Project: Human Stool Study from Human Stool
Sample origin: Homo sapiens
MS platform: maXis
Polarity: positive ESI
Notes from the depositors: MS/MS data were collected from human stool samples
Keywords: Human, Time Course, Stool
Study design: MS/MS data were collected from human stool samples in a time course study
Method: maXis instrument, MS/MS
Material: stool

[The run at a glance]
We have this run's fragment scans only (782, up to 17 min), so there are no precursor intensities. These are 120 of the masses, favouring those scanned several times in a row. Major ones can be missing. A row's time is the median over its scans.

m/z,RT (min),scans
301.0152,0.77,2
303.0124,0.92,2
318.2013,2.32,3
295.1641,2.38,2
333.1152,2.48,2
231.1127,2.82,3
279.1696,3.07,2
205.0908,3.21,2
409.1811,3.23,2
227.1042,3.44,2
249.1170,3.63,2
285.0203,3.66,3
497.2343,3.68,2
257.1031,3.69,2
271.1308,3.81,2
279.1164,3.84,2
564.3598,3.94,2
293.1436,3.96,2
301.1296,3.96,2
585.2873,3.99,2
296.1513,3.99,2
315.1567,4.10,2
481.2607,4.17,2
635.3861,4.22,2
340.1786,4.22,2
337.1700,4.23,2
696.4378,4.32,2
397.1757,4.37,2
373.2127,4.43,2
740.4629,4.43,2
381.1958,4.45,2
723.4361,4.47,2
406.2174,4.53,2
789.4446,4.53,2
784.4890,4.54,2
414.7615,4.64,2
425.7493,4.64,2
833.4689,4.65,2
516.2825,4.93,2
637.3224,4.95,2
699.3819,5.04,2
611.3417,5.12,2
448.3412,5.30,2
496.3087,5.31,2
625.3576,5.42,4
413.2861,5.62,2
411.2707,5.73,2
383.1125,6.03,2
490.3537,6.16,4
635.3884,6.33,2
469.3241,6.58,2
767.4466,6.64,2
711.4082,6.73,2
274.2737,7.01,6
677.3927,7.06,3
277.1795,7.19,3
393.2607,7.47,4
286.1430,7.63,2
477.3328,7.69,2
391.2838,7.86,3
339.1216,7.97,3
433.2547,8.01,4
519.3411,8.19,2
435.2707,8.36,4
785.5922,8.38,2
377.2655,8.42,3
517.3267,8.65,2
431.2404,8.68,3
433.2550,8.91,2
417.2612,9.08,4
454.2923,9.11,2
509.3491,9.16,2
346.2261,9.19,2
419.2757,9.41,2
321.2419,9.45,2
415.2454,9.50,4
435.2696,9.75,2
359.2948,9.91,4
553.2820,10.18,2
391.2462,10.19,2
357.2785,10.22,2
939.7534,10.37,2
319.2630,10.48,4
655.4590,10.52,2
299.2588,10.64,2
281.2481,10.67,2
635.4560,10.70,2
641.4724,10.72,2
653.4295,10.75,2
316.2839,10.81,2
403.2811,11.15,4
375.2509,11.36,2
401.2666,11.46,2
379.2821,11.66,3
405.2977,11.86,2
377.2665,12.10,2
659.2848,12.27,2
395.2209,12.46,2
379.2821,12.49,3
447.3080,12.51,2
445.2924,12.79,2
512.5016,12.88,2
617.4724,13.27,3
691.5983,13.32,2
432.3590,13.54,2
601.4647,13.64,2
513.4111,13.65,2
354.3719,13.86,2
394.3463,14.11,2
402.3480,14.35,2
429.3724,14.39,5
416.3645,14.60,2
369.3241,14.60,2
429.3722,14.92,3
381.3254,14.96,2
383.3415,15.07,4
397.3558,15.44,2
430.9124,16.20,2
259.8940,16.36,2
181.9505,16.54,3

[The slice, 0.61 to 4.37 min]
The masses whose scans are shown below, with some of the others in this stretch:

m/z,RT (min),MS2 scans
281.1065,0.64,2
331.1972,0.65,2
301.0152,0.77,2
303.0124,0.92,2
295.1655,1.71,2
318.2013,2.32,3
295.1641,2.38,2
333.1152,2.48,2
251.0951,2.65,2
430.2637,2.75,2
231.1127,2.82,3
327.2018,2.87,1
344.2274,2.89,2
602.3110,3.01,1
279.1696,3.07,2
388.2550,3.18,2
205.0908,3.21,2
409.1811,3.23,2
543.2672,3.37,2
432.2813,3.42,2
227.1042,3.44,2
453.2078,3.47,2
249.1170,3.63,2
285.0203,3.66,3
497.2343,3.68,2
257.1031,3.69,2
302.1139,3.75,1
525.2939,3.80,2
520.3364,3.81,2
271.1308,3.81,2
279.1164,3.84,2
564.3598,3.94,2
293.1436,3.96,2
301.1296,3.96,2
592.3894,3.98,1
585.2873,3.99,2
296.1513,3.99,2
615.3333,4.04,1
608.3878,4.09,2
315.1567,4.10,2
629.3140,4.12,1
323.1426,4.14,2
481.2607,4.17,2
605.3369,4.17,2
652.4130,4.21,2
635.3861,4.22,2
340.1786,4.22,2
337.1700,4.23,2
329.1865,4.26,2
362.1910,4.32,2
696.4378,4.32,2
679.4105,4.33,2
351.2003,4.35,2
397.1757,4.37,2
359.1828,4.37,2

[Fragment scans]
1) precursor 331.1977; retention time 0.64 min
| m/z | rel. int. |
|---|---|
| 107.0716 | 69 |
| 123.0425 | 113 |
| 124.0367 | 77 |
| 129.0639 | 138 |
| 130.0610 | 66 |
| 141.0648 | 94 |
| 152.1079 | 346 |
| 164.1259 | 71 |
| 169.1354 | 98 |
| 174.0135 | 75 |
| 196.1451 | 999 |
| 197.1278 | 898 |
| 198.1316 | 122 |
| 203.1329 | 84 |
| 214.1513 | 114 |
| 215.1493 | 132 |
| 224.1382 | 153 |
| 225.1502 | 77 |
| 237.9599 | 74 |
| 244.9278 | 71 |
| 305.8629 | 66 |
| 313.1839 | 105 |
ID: Likely formula C14H26N4O5 ([M+H]+, ion C14H27N4O5+).
Candidates for C14H26N4O5 [M+H]+, with the chance of each: Gln-Leu-Ala, CC(C)CC(NC(=O)C(N)CCC(N)=O)C(=O)NC(C)C(=O)O, p=45%; Gln-Ile-Ala, CCC(C)C(NC(=O)C(N)CCC(N)=O)C(=O)NC(C)C(=O)O, p=11%; other, p=44%
Peaks: 313.1839: C14H25N4O4+ loss of H2O; 224.1382: C11H18N3O2+; 215.1493: C9H19N4O2+; 197.1278: C10H17N2O2+; 196.1451: C10H18N3O+; 174.0135: C4H4N3O5+; 152.1079: C9H14NO+; 141.0648: C6H9N2O2+; 130.0610: C4H8N3O2+; 129.0639: C5H9N2O2+; 107.0716: C4H11O3+

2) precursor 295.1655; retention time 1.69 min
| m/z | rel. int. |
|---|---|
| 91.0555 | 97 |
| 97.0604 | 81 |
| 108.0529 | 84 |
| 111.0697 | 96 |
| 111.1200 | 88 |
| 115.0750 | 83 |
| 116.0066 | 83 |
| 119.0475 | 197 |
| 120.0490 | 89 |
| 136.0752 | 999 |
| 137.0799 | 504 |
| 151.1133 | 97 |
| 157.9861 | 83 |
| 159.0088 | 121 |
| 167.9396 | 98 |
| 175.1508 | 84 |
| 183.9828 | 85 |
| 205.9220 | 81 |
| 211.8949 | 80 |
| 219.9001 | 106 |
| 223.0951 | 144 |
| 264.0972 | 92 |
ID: Likely formula C15H22N2O4 ([M+H]+, ion C15H23N2O4+).
Peaks: 223.0951: C12H15O4+ loss of C3H8N2; 137.0799: C5H13O4+; 136.0752: C8H10NO+; 119.0475: C8H7O+; 115.0750: C6H11O2+; 91.0555: C7H7+

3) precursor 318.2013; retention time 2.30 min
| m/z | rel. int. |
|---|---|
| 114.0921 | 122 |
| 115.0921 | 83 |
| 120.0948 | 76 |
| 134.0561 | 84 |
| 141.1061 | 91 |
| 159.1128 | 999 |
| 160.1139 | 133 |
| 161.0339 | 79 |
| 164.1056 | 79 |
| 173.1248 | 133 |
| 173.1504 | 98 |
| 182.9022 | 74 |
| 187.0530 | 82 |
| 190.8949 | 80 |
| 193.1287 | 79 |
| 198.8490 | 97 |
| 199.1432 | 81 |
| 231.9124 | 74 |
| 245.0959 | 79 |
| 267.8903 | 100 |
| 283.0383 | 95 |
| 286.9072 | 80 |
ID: Ion formula probably C14H28N3O5+.
Candidates for C14H27N3O5 [M+H]+, with the chance of each: Ser-Val-Leu, CC(C)CC(NC(=O)C(NC(=O)C(N)CO)C(C)C)C(=O)O, p=5%; Ser-Val-Ile, CCC(C)C(NC(=O)C(NC(=O)C(N)CO)C(C)C)C(=O)O, p=4%; Val-Ser-Ile, CCC(C)C(NC(=O)C(CO)NC(=O)C(N)C(C)C)C(=O)O, p=3%; other, p=88%
Peaks: 199.1432: C10H19N2O2+; 164.1056: C10H14NO+; 161.0339: C8H5N2O2+; 159.1128: C7H15N2O2+; 134.0561: C3H8N3O3+; 114.0921: C6H12NO+

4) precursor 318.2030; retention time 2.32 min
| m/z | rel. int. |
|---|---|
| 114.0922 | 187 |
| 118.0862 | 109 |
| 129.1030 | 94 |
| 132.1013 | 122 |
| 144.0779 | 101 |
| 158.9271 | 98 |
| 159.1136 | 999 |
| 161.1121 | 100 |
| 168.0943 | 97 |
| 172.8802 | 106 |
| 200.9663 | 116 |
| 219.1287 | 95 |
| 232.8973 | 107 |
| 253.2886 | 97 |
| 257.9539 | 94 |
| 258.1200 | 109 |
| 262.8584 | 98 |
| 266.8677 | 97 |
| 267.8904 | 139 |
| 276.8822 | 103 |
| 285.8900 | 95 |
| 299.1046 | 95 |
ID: Ion formula probably C14H28N3O5+. This scan alone may not settle the call.
Candidates for C14H27N3O5 [M+H]+, with the chance of each: Ser-Val-Leu, CC(C)CC(NC(=O)C(NC(=O)C(N)CO)C(C)C)C(=O)O, p=12%; Ser-Val-Ile, CCC(C)C(NC(=O)C(NC(=O)C(N)CO)C(C)C)C(=O)O, p=10%; CC(C)CC(NC(=O)C(NC(=O)C(O)CN)C(C)C)C(=O)O, p=3%; other, p=75%
Peaks: 159.1136: C7H15N2O2+; 132.1013: C6H14NO2+; 129.1030: C6H13N2O+; 118.0862: C5H12NO2+; 114.0922: C6H12NO+

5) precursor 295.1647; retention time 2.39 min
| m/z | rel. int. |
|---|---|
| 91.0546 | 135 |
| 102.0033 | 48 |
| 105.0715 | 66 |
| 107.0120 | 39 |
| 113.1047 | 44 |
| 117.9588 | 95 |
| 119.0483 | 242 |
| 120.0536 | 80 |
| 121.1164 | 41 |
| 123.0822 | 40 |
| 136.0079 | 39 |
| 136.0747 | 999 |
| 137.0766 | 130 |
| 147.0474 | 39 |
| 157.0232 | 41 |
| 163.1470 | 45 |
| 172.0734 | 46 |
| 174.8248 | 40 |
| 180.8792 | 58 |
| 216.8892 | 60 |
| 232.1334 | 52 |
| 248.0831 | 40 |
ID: Likely formula C15H22N2O4 ([M+H]+, ion C15H23N2O4+).
Peaks: 232.1334: C14H18NO2+ loss of CH5NO2; 163.1470: C12H19+; 157.0232: C5H5N2O4+; 136.0747: C8H10NO+; 119.0483: C8H7O+; 105.0715: C8H9+; 91.0546: C7H7+

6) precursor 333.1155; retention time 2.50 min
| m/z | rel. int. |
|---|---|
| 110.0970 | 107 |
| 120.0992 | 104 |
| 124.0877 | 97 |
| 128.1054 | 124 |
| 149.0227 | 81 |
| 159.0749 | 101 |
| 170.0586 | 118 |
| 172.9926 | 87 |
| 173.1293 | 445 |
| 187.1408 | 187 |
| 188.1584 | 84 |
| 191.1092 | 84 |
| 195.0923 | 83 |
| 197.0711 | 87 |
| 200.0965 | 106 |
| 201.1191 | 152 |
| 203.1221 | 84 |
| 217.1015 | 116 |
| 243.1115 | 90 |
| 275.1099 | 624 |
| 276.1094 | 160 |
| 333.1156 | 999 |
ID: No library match. Formula: undetermined. Low-mass fragments fit 110.0970 C7H12N+.

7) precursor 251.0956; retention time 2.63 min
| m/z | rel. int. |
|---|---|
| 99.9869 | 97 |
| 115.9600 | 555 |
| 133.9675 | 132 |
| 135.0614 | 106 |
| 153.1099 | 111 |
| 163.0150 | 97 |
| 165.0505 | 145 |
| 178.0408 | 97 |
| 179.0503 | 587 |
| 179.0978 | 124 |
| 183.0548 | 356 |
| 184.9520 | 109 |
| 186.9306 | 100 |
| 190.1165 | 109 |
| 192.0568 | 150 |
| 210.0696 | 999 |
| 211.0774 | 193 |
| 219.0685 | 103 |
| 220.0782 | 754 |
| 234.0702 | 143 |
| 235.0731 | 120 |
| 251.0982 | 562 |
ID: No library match. Tentative formulas, best first: C11H15N4OS+, score 0.58; C13H16ClN2O+, score 0.42. Top candidate: [M+H]+ of C11H14N4OS. Assuming C11H15N4OS+: assigned ions: 234.0702 C11H12N3OS+, 219.0685 C10H11N4S+, 210.0696 C9H12N3OS+, 192.0568 C9H10N3S+. Mass differences fit NH3 to 234.0702, CH4O to 219.0685.

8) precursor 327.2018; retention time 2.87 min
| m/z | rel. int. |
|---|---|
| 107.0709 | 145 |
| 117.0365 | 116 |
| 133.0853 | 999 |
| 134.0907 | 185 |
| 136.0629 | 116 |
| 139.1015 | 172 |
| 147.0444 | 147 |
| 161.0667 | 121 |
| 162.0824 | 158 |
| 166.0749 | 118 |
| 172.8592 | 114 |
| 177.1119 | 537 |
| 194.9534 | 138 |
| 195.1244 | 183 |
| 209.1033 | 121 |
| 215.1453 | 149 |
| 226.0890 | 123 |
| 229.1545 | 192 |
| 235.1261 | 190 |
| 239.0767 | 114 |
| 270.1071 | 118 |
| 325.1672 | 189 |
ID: [M+H]+ of C14H30O8; best candidate, uncertain: heptaethylene glycol, OCCOCCOCCOCCOCCOCCOCCO. Much of the strong signal is not assigned to this ion.

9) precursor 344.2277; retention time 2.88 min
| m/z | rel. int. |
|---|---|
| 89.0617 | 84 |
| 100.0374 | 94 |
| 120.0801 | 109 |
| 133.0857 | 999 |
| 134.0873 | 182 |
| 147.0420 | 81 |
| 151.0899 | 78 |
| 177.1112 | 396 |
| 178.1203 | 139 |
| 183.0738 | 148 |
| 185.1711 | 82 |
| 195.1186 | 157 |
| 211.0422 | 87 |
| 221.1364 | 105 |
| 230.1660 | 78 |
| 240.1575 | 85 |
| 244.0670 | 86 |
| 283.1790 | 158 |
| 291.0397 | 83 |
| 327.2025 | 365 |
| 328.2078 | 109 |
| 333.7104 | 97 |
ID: Elutes with scan 8, and together they fit one molecule, C14H30O8, as [M+H]+ there and [M+NH4]+ here. [M+NH4]+ of C14H30O8; best candidate, uncertain: heptaethylene glycol, OCCOCCOCCOCCOCCOCCOCCO.
Candidates for C14H30O8 [M+NH4]+, with the chance of each: heptaethylene glycol, OCCOCCOCCOCCOCCOCCOCCO, p=56%; other, p=44%
Peaks: 327.2025: C14H31O8+ loss of NH3; 240.1575: C13H22NO3+; 177.1112: C8H17O4+; 147.0420: C9H7O2+; 133.0857: C6H13O3+

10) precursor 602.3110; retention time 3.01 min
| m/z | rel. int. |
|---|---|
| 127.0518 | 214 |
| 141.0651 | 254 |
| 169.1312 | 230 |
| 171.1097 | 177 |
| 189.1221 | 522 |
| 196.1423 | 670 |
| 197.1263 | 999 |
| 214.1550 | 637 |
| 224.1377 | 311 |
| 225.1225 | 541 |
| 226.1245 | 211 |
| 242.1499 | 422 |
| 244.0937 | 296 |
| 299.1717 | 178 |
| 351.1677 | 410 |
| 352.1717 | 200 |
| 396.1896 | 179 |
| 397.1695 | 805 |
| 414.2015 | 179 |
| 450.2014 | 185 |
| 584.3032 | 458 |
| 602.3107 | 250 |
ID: Likely formula C25H43N7O10 ([M+H]+, ion C25H44N7O10+). This scan alone may not settle the call.
Peaks: 602.3107: C25H44N7O10+ precursor; 584.3032: C25H42N7O9+ loss of H2O; 242.1499: C11H20N3O3+; 225.1225: C11H17N2O3+; 224.1377: C11H18N3O2+; 214.1550: C10H20N3O2+; 189.1221: C8H17N2O3+; 141.0651: C6H9N2O2+; 127.0518: C5H7N2O2+

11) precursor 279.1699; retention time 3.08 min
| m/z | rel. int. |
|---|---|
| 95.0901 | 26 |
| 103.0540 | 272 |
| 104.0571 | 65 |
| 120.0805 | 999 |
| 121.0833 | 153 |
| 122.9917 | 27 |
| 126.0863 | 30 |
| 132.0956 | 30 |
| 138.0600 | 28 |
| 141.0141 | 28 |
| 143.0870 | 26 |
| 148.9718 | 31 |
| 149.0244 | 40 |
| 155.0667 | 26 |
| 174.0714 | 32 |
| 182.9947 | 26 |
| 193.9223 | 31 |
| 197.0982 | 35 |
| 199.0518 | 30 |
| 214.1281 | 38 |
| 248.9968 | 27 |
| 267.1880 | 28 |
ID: Likely formula C15H22N2O3 ([M+H]+, ion C15H23N2O3+). Likely class: Carboxylic acids and derivatives. This scan alone may not settle the call.
Candidates for C15H22N2O3 [M+H]+, with the chance of each: H-Phe-Leu-OH, CC(C)CC(NC(=O)C(N)Cc1ccccc1)C(=O)O, p=7%; Phenylalanylisoleucine, CCC(C)C(NC(=O)C(N)Cc1ccccc1)C(=O)O, p=4%; other, p=89%
Peaks: 149.0244: C8H5O3+; 120.0805: C8H10N+; 103.0540: C8H7+

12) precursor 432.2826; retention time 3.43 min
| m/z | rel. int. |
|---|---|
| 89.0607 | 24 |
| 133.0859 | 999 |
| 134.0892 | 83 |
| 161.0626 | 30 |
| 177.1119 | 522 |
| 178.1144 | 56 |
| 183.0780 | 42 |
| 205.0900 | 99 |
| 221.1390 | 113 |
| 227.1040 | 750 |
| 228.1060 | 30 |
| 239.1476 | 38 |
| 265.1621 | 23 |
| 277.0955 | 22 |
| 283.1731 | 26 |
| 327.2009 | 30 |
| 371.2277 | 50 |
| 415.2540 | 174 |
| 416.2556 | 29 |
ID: [M+NH4]+ of C18H38O10; best candidate, uncertain: Nonaethylene glycol, OCCOCCOCCOCCOCCOCCOCCOCCOCCO. Likely class: Organooxygen compounds.
Candidates for C18H38O10 [M+NH4]+, with the chance of each: Nonaethylene glycol, OCCOCCOCCOCCOCCOCCOCCOCCOCCO, p=68%; other, p=32%
Peaks: 415.2540: C18H39O10+ loss of NH3; 371.2277: C16H35O9+ loss of C2H7NO; 227.1040: C15H15O2+; 221.1390: C10H21O5+; 183.0780: C13H11O+; 177.1119: C8H17O4+; 133.0859: C6H13O3+

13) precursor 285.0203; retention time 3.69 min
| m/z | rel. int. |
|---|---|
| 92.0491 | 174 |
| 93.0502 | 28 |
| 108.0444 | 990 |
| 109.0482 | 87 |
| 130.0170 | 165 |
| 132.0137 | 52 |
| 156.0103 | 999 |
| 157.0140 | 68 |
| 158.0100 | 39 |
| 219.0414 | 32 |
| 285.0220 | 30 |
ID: Likely Sulfachloropyridazine, Nc1ccc(S(=O)(=O)Nc2ccc(Cl)nn2)cc1 (C10H9ClN4O2S, [M+H]+).
Candidates for C10H9ClN4O2S [M+H]+, with the chance of each: Sulfachloropyridazine, Nc1ccc(S(=O)(=O)Nc2ccc(Cl)nn2)cc1, p=89%; Sulfaclozine, Nc1ccc(S(=O)(=O)Nc2cncc(Cl)n2)cc1, p=4%; other, p=7%
Peaks: 285.0220: C10H10ClN4O2S+ precursor; 156.0103: C6H6NO2S+ from *S(=O)(=O)c1ccc(N)cc1; 130.0170: C4H5ClN3+ from *Nc1ccc(Cl)nn1; 108.0444: C6H6NO+; 92.0491: C6H6N+ from *c1ccc(N)cc1

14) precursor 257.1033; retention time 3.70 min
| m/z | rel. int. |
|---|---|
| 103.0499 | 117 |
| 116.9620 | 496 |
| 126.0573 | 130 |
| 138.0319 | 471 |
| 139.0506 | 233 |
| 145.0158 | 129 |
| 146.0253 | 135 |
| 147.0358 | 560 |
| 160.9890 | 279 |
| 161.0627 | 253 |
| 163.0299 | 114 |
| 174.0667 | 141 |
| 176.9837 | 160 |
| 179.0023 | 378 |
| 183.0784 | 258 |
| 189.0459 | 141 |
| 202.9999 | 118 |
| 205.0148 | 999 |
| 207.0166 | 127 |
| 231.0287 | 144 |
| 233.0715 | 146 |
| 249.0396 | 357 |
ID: Reads as metal adduct ion. This scan alone may not settle the call.

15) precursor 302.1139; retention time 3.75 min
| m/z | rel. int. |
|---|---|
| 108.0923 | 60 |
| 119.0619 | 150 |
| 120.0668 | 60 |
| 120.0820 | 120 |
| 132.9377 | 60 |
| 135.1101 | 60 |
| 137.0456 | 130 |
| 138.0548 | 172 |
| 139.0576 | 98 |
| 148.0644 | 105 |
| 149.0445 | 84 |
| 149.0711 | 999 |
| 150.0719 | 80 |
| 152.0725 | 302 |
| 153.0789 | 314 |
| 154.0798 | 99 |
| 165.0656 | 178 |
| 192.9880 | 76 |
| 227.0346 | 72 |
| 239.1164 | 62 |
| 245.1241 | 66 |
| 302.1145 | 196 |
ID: Likely formula C15H15N3O4 ([M+H]+, ion C15H16N3O4+). This scan alone may not settle the call.
Candidates for C15H15N3O4 [M+H]+, with the chance of each: Cc1ncc(CO)c(C=NNc2ccc(C(=O)O)cc2)c1O, p=43%; Cc1ncc(CO)c(C=NN=Cc2ccc(O)c(O)c2)c1O, p=5%; Cc1ncc(CO)c(C=NNC(=O)c2ccc(O)cc2)c1O, p=3%; other, p=49%
Peaks: 302.1145: C15H16N3O4+ precursor; 227.0346: C13H7O4+ loss of C2H9N3; 165.0656: C8H9N2O2+; 149.0711: C8H9N2O+; 138.0548: C7H8NO2+; 120.0820: C8H10N+; 119.0619: C7H7N2+

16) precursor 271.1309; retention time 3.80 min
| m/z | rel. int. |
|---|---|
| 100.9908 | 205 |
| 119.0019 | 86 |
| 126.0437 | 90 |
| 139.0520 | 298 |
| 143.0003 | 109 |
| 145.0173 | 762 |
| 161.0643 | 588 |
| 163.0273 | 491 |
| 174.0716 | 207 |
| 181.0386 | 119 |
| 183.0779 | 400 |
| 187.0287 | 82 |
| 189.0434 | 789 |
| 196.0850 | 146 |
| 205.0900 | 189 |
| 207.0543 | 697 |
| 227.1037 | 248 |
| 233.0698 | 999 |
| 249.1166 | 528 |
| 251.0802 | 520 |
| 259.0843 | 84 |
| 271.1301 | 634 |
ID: Probably not a sample metabolite as such: calcium adduct ion, CaC9H24N2O3Na+.

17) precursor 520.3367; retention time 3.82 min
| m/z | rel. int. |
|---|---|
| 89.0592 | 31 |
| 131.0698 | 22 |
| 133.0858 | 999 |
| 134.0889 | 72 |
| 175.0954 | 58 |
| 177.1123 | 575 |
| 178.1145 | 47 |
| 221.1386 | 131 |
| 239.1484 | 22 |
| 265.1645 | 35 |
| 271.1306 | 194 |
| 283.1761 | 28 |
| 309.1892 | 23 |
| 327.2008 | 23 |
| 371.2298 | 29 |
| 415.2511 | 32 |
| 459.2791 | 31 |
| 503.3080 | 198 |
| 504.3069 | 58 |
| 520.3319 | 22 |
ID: Likely undecaethylene glycol, OCCOCCOCCOCCOCCOCCOCCOCCOCCOCCOCCO (C22H46O12, [M+NH4]+). This scan alone may not settle the call.
Candidates for C22H46O12 [M+NH4]+, with the chance of each: undecaethylene glycol, OCCOCCOCCOCCOCCOCCOCCOCCOCCOCCOCCO, p=79%; other, p=21%
Peaks: 520.3319: C22H50NO12+ precursor; 503.3080: C22H47O12+ loss of NH3; 271.1306: C17H19O3+; 221.1386: C10H21O5+ from *CCOCCOCCOCCOCCO; 177.1123: C8H17O4+ from *CCOCCOCCOCCO; 175.0954: C8H15O4+; 133.0858: C6H13O3+ from *CCOCCOCCO

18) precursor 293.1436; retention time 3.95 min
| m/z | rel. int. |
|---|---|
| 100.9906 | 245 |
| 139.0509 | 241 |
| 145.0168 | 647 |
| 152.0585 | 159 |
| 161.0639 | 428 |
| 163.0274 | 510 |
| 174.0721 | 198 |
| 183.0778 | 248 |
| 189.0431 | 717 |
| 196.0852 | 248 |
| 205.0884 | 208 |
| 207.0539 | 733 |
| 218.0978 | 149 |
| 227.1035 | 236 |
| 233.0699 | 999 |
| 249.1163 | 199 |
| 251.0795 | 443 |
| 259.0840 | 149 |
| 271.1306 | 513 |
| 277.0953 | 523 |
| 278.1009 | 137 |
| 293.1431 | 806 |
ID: Probably not a sample metabolite as such: calcium adduct ion, CaC15H25O3+.

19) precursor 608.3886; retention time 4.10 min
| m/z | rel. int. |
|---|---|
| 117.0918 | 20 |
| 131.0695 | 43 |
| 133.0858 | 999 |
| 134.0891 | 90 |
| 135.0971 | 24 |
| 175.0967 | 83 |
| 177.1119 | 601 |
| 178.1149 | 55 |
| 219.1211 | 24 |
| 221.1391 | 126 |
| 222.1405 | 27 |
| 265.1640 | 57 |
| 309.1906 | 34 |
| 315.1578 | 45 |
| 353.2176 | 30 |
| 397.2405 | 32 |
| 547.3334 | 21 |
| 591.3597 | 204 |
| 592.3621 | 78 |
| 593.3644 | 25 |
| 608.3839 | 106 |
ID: Likely HO-PEG13-OH, OCCOCCOCCOCCOCCOCCOCCOCCOCCOCCOCCOCCOCCO (C26H54O14, [M+NH4]+).
Candidates for C26H54O14 [M+NH4]+, with the chance of each: HO-PEG13-OH, OCCOCCOCCOCCOCCOCCOCCOCCOCCOCCOCCOCCOCCO, p=74%; other, p=26%
Peaks: 608.3839: C26H58NO14+ precursor; 591.3597: C26H55O14+ loss of NH3; 315.1578: C19H23O4+; 265.1640: C12H25O6+ from *CCOCCOCCOCCOCCOCCO; 221.1391: C10H21O5+ from *CCOCCOCCOCCOCCO; 177.1119: C8H17O4+ from *CCOCCOCCOCCO; 175.0967: C8H15O4+; 133.0858: C6H13O3+ from *CCOCCOCCO; 131.0695: C6H11O3+

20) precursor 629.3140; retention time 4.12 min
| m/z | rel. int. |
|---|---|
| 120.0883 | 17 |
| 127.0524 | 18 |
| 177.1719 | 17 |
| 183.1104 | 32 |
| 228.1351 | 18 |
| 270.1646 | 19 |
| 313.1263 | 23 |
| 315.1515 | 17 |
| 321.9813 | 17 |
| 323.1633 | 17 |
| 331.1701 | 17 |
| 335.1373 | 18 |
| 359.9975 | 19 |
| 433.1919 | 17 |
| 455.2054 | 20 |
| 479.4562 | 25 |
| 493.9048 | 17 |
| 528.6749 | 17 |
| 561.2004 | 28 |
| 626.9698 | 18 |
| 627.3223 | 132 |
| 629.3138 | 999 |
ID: Appears at about the same time as scan 19, and together they fit one molecule, C26H54O14, as [M+NH4]+ there and [M+K]+ here. That would make the ion C26H54KO14+.

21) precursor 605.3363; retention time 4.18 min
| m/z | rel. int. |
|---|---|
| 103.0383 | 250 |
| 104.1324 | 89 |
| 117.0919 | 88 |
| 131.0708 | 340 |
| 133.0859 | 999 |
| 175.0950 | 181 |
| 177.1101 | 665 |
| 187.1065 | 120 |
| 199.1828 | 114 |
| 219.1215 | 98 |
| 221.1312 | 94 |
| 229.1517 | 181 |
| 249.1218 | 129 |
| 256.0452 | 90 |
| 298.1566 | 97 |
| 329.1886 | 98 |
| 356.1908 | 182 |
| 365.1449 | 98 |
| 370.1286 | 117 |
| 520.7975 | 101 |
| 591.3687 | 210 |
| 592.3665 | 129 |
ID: Ion formula probably C26H53O15+.
Peaks: 329.1886: C24H25O+; 221.1312: C17H17+; 219.1215: C10H19O5+; 177.1101: C8H17O4+; 175.0950: C8H15O4+; 133.0859: C6H13O3+; 131.0708: C6H11O3+; 117.0919: C6H13O2+; 103.0383: C4H7O3+

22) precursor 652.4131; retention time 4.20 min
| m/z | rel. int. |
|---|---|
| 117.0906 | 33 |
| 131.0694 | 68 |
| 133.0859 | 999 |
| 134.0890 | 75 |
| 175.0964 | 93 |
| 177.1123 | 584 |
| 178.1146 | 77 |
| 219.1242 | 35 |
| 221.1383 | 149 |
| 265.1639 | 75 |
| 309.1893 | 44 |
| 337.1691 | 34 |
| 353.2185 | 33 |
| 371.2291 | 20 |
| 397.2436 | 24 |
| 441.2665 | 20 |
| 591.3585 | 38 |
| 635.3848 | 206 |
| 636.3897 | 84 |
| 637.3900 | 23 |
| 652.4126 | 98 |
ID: Likely HO-PEG14-OH, OCCOCCOCCOCCOCCOCCOCCOCCOCCOCCOCCOCCOCCOCCO (C28H58O15, [M+NH4]+).
Candidates for C28H58O15 [M+NH4]+, with the chance of each: HO-PEG14-OH, OCCOCCOCCOCCOCCOCCOCCOCCOCCOCCOCCOCCOCCOCCO, p=84%; other, p=16%
Peaks: 652.4126: C28H62NO15+ precursor; 635.3848: C28H59O15+ loss of NH3; 309.1893: C14H29O7+ from *CCOCCOCCOCCOCCOCCOCCO; 265.1639: C12H25O6+ from *CCOCCOCCOCCOCCOCCO; 221.1383: C10H21O5+ from *CCOCCOCCOCCOCCO; 177.1123: C8H17O4+ from *CCOCCOCCOCCO; 175.0964: C8H15O4+; 133.0859: C6H13O3+ from *CCOCCOCCO; 131.0694: C6H11O3+

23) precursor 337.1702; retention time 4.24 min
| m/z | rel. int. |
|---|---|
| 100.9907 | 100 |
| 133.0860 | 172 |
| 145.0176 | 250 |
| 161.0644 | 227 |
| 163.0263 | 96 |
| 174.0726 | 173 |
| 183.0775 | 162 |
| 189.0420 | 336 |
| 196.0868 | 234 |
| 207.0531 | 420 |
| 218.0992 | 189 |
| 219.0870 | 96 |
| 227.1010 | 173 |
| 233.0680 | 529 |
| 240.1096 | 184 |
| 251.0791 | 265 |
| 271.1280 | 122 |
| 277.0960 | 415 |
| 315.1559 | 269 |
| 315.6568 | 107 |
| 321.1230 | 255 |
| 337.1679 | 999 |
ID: Probably not a sample metabolite as such: calcium adduct ion, CaC17H29O4+.

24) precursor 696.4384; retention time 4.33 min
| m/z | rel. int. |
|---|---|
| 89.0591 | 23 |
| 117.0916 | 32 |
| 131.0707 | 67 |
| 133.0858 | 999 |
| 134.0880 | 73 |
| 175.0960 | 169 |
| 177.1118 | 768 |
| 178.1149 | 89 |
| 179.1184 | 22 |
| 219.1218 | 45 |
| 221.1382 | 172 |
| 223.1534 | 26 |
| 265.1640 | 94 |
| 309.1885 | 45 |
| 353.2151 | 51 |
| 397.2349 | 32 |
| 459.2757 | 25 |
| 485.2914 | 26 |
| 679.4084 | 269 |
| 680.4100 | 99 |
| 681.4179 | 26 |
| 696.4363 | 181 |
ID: [M+NH4]+ of C30H62O16; best candidate, uncertain: HO-PEG15-OH, OCCOCCOCCOCCOCCOCCOCCOCCOCCOCCOCCOCCOCCOCCOCCO. Likely class: Organooxygen compounds.
Candidates for C30H62O16 [M+NH4]+, with the chance of each: HO-PEG15-OH, OCCOCCOCCOCCOCCOCCOCCOCCOCCOCCOCCOCCOCCOCCOCCO, p=69%; other, p=31%
Peaks: 696.4363: C30H66NO16+ precursor; 679.4084: C30H63O16+ loss of NH3; 353.2151: C16H33O8+; 309.1885: C14H29O7+; 265.1640: C12H25O6+; 221.1382: C10H21O5+; 219.1218: C10H19O5+; 177.1118: C8H17O4+; 175.0960: C8H15O4+; 133.0858: C6H13O3+; 131.0707: C6H11O3+

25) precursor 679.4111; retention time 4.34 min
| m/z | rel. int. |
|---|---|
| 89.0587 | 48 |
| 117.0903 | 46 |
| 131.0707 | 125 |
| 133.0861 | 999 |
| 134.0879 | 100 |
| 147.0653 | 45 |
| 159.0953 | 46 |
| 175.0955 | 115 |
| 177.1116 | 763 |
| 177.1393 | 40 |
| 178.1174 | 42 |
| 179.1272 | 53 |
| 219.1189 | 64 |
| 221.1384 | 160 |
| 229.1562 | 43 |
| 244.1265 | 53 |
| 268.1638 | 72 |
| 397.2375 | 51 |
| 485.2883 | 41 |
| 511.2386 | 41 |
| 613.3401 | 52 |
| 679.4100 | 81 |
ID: Elutes with scan 24, and together they fit one molecule, C30H62O16, as [M+NH4]+ there and [M+H]+ here. [M+H]+ of C30H62O16; best candidate, uncertain: HO-PEG15-OH, OCCOCCOCCOCCOCCOCCOCCOCCOCCOCCOCCOCCOCCOCCOCCO.
Candidates for C30H62O16 [M+H]+, with the chance of each: HO-PEG15-OH, OCCOCCOCCOCCOCCOCCOCCOCCOCCOCCOCCOCCOCCOCCOCCO, p=58%; other, p=42%
Peaks: 679.4100: C30H63O16+ precursor; 613.3401: C28H53O14+; 229.1562: C16H21O+; 221.1384: C10H21O5+; 219.1189: C17H15+; 179.1272: C8H19O4+; 177.1116: C8H17O4+; 175.0955: C8H15O4+; 147.0653: C6H11O4+; 133.0861: C6H13O3+; 131.0707: C6H11O3+; 117.0903: C6H13O2+; 89.0587: C4H9O2+

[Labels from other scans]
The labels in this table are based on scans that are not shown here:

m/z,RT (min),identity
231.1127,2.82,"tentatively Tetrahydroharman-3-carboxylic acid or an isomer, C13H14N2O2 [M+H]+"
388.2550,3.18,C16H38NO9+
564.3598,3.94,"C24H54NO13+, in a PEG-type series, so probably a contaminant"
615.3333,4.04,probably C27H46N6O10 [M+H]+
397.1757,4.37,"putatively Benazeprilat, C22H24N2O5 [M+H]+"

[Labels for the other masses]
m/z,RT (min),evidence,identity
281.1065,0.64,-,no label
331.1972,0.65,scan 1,probably C14H26N4O5 [M+H]+
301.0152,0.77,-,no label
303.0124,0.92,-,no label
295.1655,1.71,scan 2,probably C15H22N2O4 [M+H]+
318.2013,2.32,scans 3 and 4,tentatively C14H28N3O5+
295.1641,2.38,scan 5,probably C15H22N2O4 [M+H]+
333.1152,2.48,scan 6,no label
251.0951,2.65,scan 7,no label
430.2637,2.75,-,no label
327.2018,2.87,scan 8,"tentatively heptaethylene glycol, C14H30O8 [M+H]+ (the spectrum may be mixed), usually a lab contaminant"
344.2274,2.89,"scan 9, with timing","probably [M+NH4]+ of the molecule that gives 327.2018 (tentatively heptaethylene glycol), usually a lab contaminant"
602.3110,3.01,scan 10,probably C25H43N7O10 [M+H]+
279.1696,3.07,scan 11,probably C15H22N2O3 [M+H]+
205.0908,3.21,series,"probably a PEG-type polymer or detergent, one of a series with steps of C2H4O"
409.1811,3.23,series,"probably a PEG-type polymer or detergent, one of a series with steps of C2H4O"
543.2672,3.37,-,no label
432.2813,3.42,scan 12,"tentatively Nonaethylene glycol, C18H38O10 [M+NH4]+, usually a lab contaminant"
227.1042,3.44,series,"probably a PEG-type polymer or detergent, one of a series with steps of C2H4O"
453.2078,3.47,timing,"probably [M+K]+ of the molecule that gives 432.2813 (tentatively Nonaethylene glycol), usually a lab contaminant"
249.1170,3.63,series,"probably a PEG-type polymer or detergent, one of a series with steps of C2H4O"
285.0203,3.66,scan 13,"likely Sulfachloropyridazine, C10H9ClN4O2S [M+H]+, often an added standard"
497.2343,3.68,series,"probably a PEG-type polymer or detergent, one of a series with steps of C2H4O"
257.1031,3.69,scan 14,probably a metal adduct ion
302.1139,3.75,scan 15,probably C15H15N3O4 [M+H]+
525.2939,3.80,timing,"probably [M+Na]+ of the molecule that gives 520.3364 (likely undecaethylene glycol), usually a lab contaminant"
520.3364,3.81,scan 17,"likely undecaethylene glycol, C22H46O12 [M+NH4]+, usually a lab contaminant"
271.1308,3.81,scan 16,"probably a calcium adduct ion, in a PEG-type series, so probably a contaminant"
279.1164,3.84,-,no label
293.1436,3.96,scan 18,"probably a calcium adduct ion, in a PEG-type series, so probably a contaminant"
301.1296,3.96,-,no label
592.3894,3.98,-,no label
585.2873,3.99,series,"probably a PEG-type polymer or detergent, one of a series with steps of C2H4O"
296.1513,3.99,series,"probably a PEG-type polymer or detergent, one of a series with steps of C2H4O"
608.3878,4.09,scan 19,"likely HO-PEG13-OH, C26H54O14 [M+NH4]+, usually a lab contaminant"
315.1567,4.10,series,"probably a PEG-type polymer or detergent, one of a series with steps of C2H4O"
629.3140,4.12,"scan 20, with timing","probably [M+K]+ of the molecule that gives 608.3878 (likely HO-PEG13-OH), usually a lab contaminant"
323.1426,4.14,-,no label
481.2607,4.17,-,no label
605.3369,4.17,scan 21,tentatively C26H53O15+
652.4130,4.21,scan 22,"likely HO-PEG14-OH, C28H58O15 [M+NH4]+, usually a lab contaminant"
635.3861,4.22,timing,"probably [M+H]+ of the molecule that gives 652.4130 (likely HO-PEG14-OH), usually a lab contaminant"
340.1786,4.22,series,"probably a PEG-type polymer or detergent, one of a series with steps of C2H4O"
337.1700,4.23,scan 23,"probably a calcium adduct ion, in a PEG-type series, so probably a contaminant"
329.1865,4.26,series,"probably a PEG-type polymer or detergent, one of a series with steps of C2H4O"
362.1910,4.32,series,"probably a PEG-type polymer or detergent, one of a series with steps of C2H4O"
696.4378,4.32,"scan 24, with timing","probably [M+NH4]+ of the molecule that gives 679.4105 (tentatively HO-PEG15-OH), usually a lab contaminant"
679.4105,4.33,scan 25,"tentatively HO-PEG15-OH, C30H62O16 [M+H]+, usually a lab contaminant"
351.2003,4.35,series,"probably a PEG-type polymer or detergent, one of a series with steps of C2H4O"
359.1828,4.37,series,"probably a PEG-type polymer or detergent, one of a series with steps of C2H4O"

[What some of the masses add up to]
- At 2.87 min, 2 masses probably come from one molecule, tentatively heptaethylene glycol (C14H30O8), usually a lab contaminant: 327.2018 [M+H]+ and 344.2274 [M+NH4]+.
- At 3.42 min, 2 masses probably come from one molecule, tentatively Nonaethylene glycol (C18H38O10), usually a lab contaminant: 432.2813 [M+NH4]+ and 453.2078 [M+K]+.
- At 3.81 min, 2 masses probably come from one molecule, likely undecaethylene glycol (C22H46O12), usually a lab contaminant: 520.3364 [M+NH4]+ and 525.2939 [M+Na]+.
- At 4.09 min, 2 masses probably come from one molecule, likely HO-PEG13-OH (C26H54O14), usually a lab contaminant: 608.3878 [M+NH4]+ and 629.3140 [M+K]+.
- At 4.21 min, 2 masses probably come from one molecule, likely HO-PEG14-OH (C28H58O15), usually a lab contaminant: 652.4130 [M+NH4]+ and 635.3861 [M+H]+.
- At 4.33 min, 2 masses probably come from one molecule, tentatively HO-PEG15-OH (C30H62O16), usually a lab contaminant: 679.4105 [M+H]+ and 696.4378 [M+NH4]+.